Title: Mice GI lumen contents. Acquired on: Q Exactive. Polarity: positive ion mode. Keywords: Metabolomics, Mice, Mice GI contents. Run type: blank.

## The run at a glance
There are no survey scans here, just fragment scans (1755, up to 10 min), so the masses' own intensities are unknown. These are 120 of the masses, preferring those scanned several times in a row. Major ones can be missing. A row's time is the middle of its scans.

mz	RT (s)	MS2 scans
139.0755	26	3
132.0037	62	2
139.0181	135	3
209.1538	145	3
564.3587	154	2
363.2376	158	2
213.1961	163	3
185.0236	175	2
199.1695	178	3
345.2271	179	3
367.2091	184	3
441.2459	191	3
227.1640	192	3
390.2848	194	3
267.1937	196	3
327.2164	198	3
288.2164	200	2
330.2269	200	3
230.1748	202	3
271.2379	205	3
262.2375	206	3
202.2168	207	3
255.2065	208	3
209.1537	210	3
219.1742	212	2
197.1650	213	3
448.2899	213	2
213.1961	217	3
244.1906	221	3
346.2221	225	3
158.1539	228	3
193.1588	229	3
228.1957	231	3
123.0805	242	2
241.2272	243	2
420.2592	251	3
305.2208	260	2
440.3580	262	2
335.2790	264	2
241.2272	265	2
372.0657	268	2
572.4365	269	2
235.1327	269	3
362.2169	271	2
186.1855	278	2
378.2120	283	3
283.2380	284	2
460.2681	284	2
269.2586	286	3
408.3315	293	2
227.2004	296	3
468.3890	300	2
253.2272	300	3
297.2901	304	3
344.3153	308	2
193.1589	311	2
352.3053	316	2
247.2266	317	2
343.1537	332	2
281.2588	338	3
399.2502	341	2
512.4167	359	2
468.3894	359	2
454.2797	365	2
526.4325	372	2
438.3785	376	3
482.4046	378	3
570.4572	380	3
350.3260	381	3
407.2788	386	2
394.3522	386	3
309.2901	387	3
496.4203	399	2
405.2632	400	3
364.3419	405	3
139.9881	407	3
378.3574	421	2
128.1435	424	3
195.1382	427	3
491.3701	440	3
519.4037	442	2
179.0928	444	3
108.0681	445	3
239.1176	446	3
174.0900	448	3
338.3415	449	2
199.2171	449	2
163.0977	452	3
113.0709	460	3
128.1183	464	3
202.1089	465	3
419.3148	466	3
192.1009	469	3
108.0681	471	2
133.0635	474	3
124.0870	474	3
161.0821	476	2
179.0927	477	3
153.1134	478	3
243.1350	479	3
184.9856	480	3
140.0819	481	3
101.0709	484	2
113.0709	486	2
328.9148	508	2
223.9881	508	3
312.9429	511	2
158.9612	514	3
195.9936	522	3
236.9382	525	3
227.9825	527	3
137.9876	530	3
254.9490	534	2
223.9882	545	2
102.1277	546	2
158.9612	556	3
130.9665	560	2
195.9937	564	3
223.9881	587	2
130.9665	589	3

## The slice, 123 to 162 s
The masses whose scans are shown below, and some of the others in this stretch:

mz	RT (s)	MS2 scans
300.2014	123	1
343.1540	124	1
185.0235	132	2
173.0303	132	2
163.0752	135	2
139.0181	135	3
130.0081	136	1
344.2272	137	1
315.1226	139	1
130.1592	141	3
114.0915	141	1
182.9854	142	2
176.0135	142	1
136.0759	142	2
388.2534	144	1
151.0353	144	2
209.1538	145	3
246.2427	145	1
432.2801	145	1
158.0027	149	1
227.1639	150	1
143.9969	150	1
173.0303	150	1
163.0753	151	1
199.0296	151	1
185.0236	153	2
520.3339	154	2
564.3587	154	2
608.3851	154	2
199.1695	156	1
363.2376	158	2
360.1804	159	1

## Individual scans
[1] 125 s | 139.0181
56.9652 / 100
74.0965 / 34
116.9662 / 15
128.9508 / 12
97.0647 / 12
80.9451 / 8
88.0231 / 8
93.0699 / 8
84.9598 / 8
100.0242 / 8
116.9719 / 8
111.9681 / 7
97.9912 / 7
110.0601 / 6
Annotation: Reads as inorganic or metal-containing ion.

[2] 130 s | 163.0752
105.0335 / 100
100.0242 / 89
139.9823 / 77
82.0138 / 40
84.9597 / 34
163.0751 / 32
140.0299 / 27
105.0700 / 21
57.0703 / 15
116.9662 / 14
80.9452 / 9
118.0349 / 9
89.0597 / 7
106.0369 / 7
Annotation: Best ion formula, uncertain: C10H11O2+. Some main peaks are unassigned, so the spectrum may be mixed.

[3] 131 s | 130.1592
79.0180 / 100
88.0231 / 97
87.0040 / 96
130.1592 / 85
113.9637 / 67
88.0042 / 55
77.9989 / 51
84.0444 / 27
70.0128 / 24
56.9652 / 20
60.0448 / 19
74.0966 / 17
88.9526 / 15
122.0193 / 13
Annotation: Best ion formula, uncertain: C8H20N+. This spectrum alone may not be enough to confirm it. Some main peaks are unassigned, so the spectrum may be mixed.

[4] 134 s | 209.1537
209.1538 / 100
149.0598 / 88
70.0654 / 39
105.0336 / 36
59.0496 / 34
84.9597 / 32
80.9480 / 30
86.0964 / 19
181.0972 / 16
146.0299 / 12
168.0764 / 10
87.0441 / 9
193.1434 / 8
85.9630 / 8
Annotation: Low-mass fragments fit 87.0441 C4H7O2+, 86.0964 C5H12N+, 59.0496 C3H7O+.

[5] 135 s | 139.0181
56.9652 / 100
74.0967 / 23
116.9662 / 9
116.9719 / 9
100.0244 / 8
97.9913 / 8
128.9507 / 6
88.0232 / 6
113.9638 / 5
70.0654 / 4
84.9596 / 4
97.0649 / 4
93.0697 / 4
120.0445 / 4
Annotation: Reads as inorganic or metal-containing ion.

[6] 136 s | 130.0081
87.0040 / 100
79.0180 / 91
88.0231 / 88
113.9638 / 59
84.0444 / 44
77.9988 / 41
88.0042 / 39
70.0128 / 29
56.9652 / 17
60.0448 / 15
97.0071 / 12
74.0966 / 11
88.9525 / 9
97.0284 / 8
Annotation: Low-mass fragments fit 97.0284 C5H5O2+.

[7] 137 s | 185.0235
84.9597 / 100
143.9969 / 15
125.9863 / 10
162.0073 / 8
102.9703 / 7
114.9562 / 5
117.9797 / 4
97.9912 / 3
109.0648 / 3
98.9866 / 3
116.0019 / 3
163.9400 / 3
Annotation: Reads as inorganic or metal-containing ion. A better scan would help confirm this.

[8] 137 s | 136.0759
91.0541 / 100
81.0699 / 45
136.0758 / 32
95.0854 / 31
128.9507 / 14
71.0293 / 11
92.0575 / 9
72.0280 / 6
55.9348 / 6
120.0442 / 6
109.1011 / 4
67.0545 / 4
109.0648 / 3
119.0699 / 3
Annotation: The ion is C8H10NO+.
Annotated peaks:
m/z 81.0699 C6H9+
m/z 91.0541 C7H7+
m/z 120.0442 C7H6NO+
m/z 136.0758 C8H10NO+ precursor

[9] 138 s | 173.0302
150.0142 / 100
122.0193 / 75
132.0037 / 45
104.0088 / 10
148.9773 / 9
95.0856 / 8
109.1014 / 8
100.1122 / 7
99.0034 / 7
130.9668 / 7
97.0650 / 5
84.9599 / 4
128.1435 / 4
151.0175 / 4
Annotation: Not annotated.

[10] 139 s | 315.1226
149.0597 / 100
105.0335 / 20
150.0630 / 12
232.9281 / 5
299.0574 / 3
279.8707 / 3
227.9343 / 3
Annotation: [M+H]+ of C18H18O5, probably Diethylene glycol dibenzoate, O=C(OCCOCCOC(=O)c1ccccc1)c1ccccc1.
Possible structures for C18H18O5 [M+H]+ (probability):
Diethylene glycol dibenzoate, O=C(OCCOCCOC(=O)c1ccccc1)c1ccccc1 (0.84)
other (0.16)
Annotated peaks:
m/z 105.0335 C7H5O+ benzoyl
m/z 149.0597 C9H9O2+ (piece *CCOC(=O)c1ccccc1)

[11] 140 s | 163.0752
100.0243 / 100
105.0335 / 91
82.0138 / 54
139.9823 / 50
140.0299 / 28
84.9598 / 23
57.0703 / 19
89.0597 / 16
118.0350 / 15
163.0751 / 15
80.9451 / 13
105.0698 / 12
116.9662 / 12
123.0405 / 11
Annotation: Best ion formula, uncertain: C10H11O2+. Possibly formed in the source. Some main peaks are unassigned, so the spectrum may be mixed.

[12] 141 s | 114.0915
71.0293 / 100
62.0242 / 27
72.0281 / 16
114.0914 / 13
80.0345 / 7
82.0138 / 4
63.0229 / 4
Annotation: Best ion formula, uncertain: C6H12NO+. Some main peaks are unassigned, so the spectrum may be mixed.

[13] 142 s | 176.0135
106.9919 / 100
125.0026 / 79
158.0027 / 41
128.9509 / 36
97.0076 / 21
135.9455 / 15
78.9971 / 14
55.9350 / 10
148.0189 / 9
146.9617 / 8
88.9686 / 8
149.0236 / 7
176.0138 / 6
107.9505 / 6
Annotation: Precursor loses H2O to 158.0027.

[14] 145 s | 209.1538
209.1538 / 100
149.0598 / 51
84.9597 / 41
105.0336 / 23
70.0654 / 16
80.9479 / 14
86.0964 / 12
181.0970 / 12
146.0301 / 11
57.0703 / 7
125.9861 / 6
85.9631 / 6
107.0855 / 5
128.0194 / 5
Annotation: Low-mass fragments fit 107.0855 C8H11+, 86.0964 C5H12N+, 57.0703 C4H9+.

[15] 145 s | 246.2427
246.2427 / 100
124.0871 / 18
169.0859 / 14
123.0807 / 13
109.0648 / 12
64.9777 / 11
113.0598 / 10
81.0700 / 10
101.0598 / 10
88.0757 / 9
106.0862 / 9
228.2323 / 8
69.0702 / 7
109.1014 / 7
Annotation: Precursor loses H2O to 228.2323. Low-mass fragments fit 106.0862 C4H12NO2+, 88.0757 C4H10NO+.

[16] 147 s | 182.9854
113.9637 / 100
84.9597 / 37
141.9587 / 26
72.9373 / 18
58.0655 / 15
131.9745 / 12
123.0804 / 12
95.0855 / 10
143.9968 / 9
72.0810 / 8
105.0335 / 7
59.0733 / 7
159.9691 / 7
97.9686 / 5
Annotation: Reads as inorganic or metal-containing ion.

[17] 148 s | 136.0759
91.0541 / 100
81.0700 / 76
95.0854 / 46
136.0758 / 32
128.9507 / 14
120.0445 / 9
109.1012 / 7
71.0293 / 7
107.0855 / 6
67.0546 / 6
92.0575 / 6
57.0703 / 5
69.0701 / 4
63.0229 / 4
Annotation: The ion is C8H10NO+.
Annotated peaks:
m/z 63.0229 C5H3+
m/z 67.0546 C5H7+
m/z 69.0701 C5H9+
m/z 81.0700 C6H9+
m/z 91.0541 C7H7+
m/z 120.0445 C7H6NO+
m/z 136.0758 C8H10NO+ precursor

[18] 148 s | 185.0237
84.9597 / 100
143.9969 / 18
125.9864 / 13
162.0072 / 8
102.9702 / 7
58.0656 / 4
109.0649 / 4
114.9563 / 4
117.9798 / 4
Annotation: Reads as inorganic or metal-containing ion. A better scan would help confirm this.

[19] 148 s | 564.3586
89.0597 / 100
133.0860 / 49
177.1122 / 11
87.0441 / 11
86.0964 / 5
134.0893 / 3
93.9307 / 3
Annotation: C24H50O13, seen as [M+NH4]+; assigned to dodecaethylene glycol, OCCOCCOCCOCCOCCOCCOCCOCCOCCOCCOCCOCCO.
Possible structures for C24H50O13 [M+NH4]+ (probability):
dodecaethylene glycol, OCCOCCOCCOCCOCCOCCOCCOCCOCCOCCOCCOCCO (0.95)
other (0.05)
Annotated peaks:
m/z 87.0441 C4H7O2+
m/z 89.0597 C4H9O2+ (piece *CCOCCO)
m/z 133.0860 C6H13O3+ (piece *CCOCCOCCO)
m/z 177.1122 C8H17O4+ (piece *CCOCCOCCOCCO)

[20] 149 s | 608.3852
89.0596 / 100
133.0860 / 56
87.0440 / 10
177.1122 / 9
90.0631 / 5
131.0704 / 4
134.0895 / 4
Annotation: C26H54O14, seen as [M+NH4]+; assigned to HO-PEG13-OH, OCCOCCOCCOCCOCCOCCOCCOCCOCCOCCOCCOCCOCCO.
Possible structures for C26H54O14 [M+NH4]+ (probability):
HO-PEG13-OH, OCCOCCOCCOCCOCCOCCOCCOCCOCCOCCOCCOCCOCCO (0.96)
other (0.04)
Annotated peaks:
m/z 87.0440 C4H7O2+
m/z 89.0596 C4H9O2+ (piece *CCOCCO)
m/z 133.0860 C6H13O3+ (piece *CCOCCOCCO)
m/z 177.1122 C8H17O4+ (piece *CCOCCOCCOCCO)

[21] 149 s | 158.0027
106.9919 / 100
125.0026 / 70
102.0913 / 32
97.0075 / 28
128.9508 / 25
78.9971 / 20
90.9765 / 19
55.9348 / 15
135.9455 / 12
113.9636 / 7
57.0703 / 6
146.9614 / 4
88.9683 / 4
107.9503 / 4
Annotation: Unassigned.

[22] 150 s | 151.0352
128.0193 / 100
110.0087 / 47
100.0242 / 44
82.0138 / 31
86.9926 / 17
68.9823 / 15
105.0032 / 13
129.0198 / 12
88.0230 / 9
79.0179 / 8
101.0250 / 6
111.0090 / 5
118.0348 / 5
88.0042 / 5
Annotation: Probably not a sample metabolite as such: magnesium adduct ion, MgC5H7N2O2+.

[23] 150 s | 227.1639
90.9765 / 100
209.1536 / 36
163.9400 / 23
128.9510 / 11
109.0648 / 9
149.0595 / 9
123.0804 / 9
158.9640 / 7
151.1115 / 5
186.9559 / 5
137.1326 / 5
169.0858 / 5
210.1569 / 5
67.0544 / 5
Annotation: Best ion formula, uncertain: C13H23O3+. Some main peaks are unassigned, so the spectrum may be mixed.

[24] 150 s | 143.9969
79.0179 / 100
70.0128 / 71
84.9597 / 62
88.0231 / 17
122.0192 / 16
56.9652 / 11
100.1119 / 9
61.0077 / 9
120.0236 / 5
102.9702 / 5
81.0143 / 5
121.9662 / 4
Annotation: Reads as inorganic or metal-containing ion. A better scan would help confirm this.

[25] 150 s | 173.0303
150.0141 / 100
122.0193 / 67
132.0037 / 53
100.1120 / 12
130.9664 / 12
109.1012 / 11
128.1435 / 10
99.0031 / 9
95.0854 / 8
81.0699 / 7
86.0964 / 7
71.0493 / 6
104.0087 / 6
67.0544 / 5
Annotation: No annotation.

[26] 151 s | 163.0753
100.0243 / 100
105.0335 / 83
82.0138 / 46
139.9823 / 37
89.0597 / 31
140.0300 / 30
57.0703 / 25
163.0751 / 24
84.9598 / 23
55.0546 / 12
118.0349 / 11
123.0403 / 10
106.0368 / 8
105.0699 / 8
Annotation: The ion is C10H11O2+. Some main peaks are unassigned, so the spectrum may be mixed.

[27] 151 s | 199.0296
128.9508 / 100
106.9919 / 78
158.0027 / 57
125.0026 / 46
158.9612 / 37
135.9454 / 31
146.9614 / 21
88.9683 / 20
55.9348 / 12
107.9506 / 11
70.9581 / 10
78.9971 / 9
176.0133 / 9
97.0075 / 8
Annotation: Unknown.

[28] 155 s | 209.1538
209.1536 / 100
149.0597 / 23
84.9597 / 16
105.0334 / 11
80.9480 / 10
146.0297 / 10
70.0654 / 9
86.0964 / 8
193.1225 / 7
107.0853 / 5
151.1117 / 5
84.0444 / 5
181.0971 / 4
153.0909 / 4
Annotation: Precursor loses C4H8 to 153.0909. Low-mass fragments fit 151.1117 C10H15O+, 107.0853 C8H11+, 86.0964 C5H12N+.

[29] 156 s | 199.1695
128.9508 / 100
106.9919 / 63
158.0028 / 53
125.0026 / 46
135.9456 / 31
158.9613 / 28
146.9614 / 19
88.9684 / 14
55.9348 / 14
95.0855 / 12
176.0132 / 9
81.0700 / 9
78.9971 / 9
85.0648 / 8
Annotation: Likely formula C12H22O2 ([M+H]+, ion C12H23O2+). Some main peaks are unassigned, so the spectrum may be mixed.

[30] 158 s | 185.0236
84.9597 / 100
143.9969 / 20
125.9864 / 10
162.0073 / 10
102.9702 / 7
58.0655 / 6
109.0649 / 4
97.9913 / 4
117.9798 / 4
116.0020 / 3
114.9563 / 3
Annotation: Reads as inorganic or metal-containing ion. A better scan would help confirm this.

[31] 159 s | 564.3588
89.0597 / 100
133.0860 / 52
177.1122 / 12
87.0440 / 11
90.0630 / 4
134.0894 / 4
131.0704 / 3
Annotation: C24H50O13, [M+NH4]+: dodecaethylene glycol or an isomer (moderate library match). OCCOCCOCCOCCOCCOCCOCCOCCOCCOCCOCCOCCO.
Annotated peaks:
m/z 87.0440 C4H7O2+
m/z 89.0597 C4H9O2+
m/z 131.0704 C6H11O3+
m/z 133.0860 C6H13O3+
m/z 177.1122 C8H17O4+

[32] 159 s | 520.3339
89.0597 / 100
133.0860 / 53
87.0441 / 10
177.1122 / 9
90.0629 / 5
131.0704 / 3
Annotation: Neutral formula C22H46O12 ([M+NH4]+); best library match undecaethylene glycol, SMILES OCCOCCOCCOCCOCCOCCOCCOCCOCCOCCOCCO.
Annotated peaks:
m/z 87.0441 C4H7O2+
m/z 89.0597 C4H9O2+ (piece *CCOCCO)
m/z 131.0704 C6H11O3+
m/z 133.0860 C6H13O3+ (piece *CCOCCOCCO)
m/z 177.1122 C8H17O4+ (piece *CCOCCOCCOCCO)

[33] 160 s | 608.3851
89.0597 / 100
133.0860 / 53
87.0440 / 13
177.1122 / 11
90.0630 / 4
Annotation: Formula C26H54O14, ion [M+NH4]+. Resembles HO-PEG13-OH (OCCOCCOCCOCCOCCOCCOCCOCCOCCOCCOCCOCCOCCO) but not peak for peak; possibly an isomer.
Annotated peaks:
m/z 87.0440 C4H7O2+
m/z 89.0597 C4H9O2+
m/z 133.0860 C6H13O3+
m/z 177.1122 C8H17O4+

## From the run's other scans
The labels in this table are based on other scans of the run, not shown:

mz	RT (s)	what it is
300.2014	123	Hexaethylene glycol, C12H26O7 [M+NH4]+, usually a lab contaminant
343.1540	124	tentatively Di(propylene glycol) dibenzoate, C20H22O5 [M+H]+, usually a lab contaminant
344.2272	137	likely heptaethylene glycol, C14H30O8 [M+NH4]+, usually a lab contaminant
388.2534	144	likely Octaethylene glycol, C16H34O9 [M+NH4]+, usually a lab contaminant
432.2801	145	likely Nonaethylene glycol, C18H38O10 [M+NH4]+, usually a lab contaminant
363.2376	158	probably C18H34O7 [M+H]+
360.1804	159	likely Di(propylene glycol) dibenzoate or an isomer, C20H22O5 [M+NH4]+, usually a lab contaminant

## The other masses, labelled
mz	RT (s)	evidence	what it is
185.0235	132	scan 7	probably an inorganic or metal-containing ion
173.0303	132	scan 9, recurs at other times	unknown (perhaps background, or a peak's tail)
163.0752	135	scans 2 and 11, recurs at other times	tentatively C10H11O2+ (the spectrum may be mixed) (perhaps background, or a peak's tail)
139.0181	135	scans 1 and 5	probably an inorganic or metal-containing ion
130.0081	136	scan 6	unknown
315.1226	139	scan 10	likely Diethylene glycol dibenzoate, C18H18O5 [M+H]+, usually a lab contaminant
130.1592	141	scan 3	tentatively C8H20N+ (the spectrum may be mixed)
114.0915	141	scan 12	tentatively C6H12NO+ (the spectrum may be mixed)
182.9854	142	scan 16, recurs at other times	probably an inorganic or metal-containing ion (perhaps background, or a peak's tail)
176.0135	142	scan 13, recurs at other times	unknown (perhaps background, or a peak's tail)
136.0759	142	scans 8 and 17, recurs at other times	C8H10NO+ (perhaps background, or a peak's tail)
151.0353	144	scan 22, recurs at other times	probably a magnesium adduct ion (perhaps background, or a peak's tail)
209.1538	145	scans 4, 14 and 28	unknown
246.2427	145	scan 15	unknown
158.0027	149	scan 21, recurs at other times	unknown (perhaps background, or a peak's tail)
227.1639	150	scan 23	tentatively C13H23O3+ (the spectrum may be mixed)
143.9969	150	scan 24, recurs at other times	probably an inorganic or metal-containing ion (perhaps background, or a peak's tail)
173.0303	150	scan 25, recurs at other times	unknown (perhaps background, or a peak's tail)
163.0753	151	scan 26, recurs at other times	probably C10H11O2+ (the spectrum may be mixed) (perhaps background, or a peak's tail)
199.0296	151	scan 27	unknown
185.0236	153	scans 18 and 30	probably an inorganic or metal-containing ion
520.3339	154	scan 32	putatively undecaethylene glycol, C22H46O12 [M+NH4]+, usually a lab contaminant
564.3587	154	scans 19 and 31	dodecaethylene glycol, C24H50O13 [M+NH4]+, usually a lab contaminant
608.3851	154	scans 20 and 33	HO-PEG13-OH, C26H54O14 [M+NH4]+, usually a lab contaminant
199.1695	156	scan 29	probably C12H22O2 [M+H]+ (the spectrum may be mixed)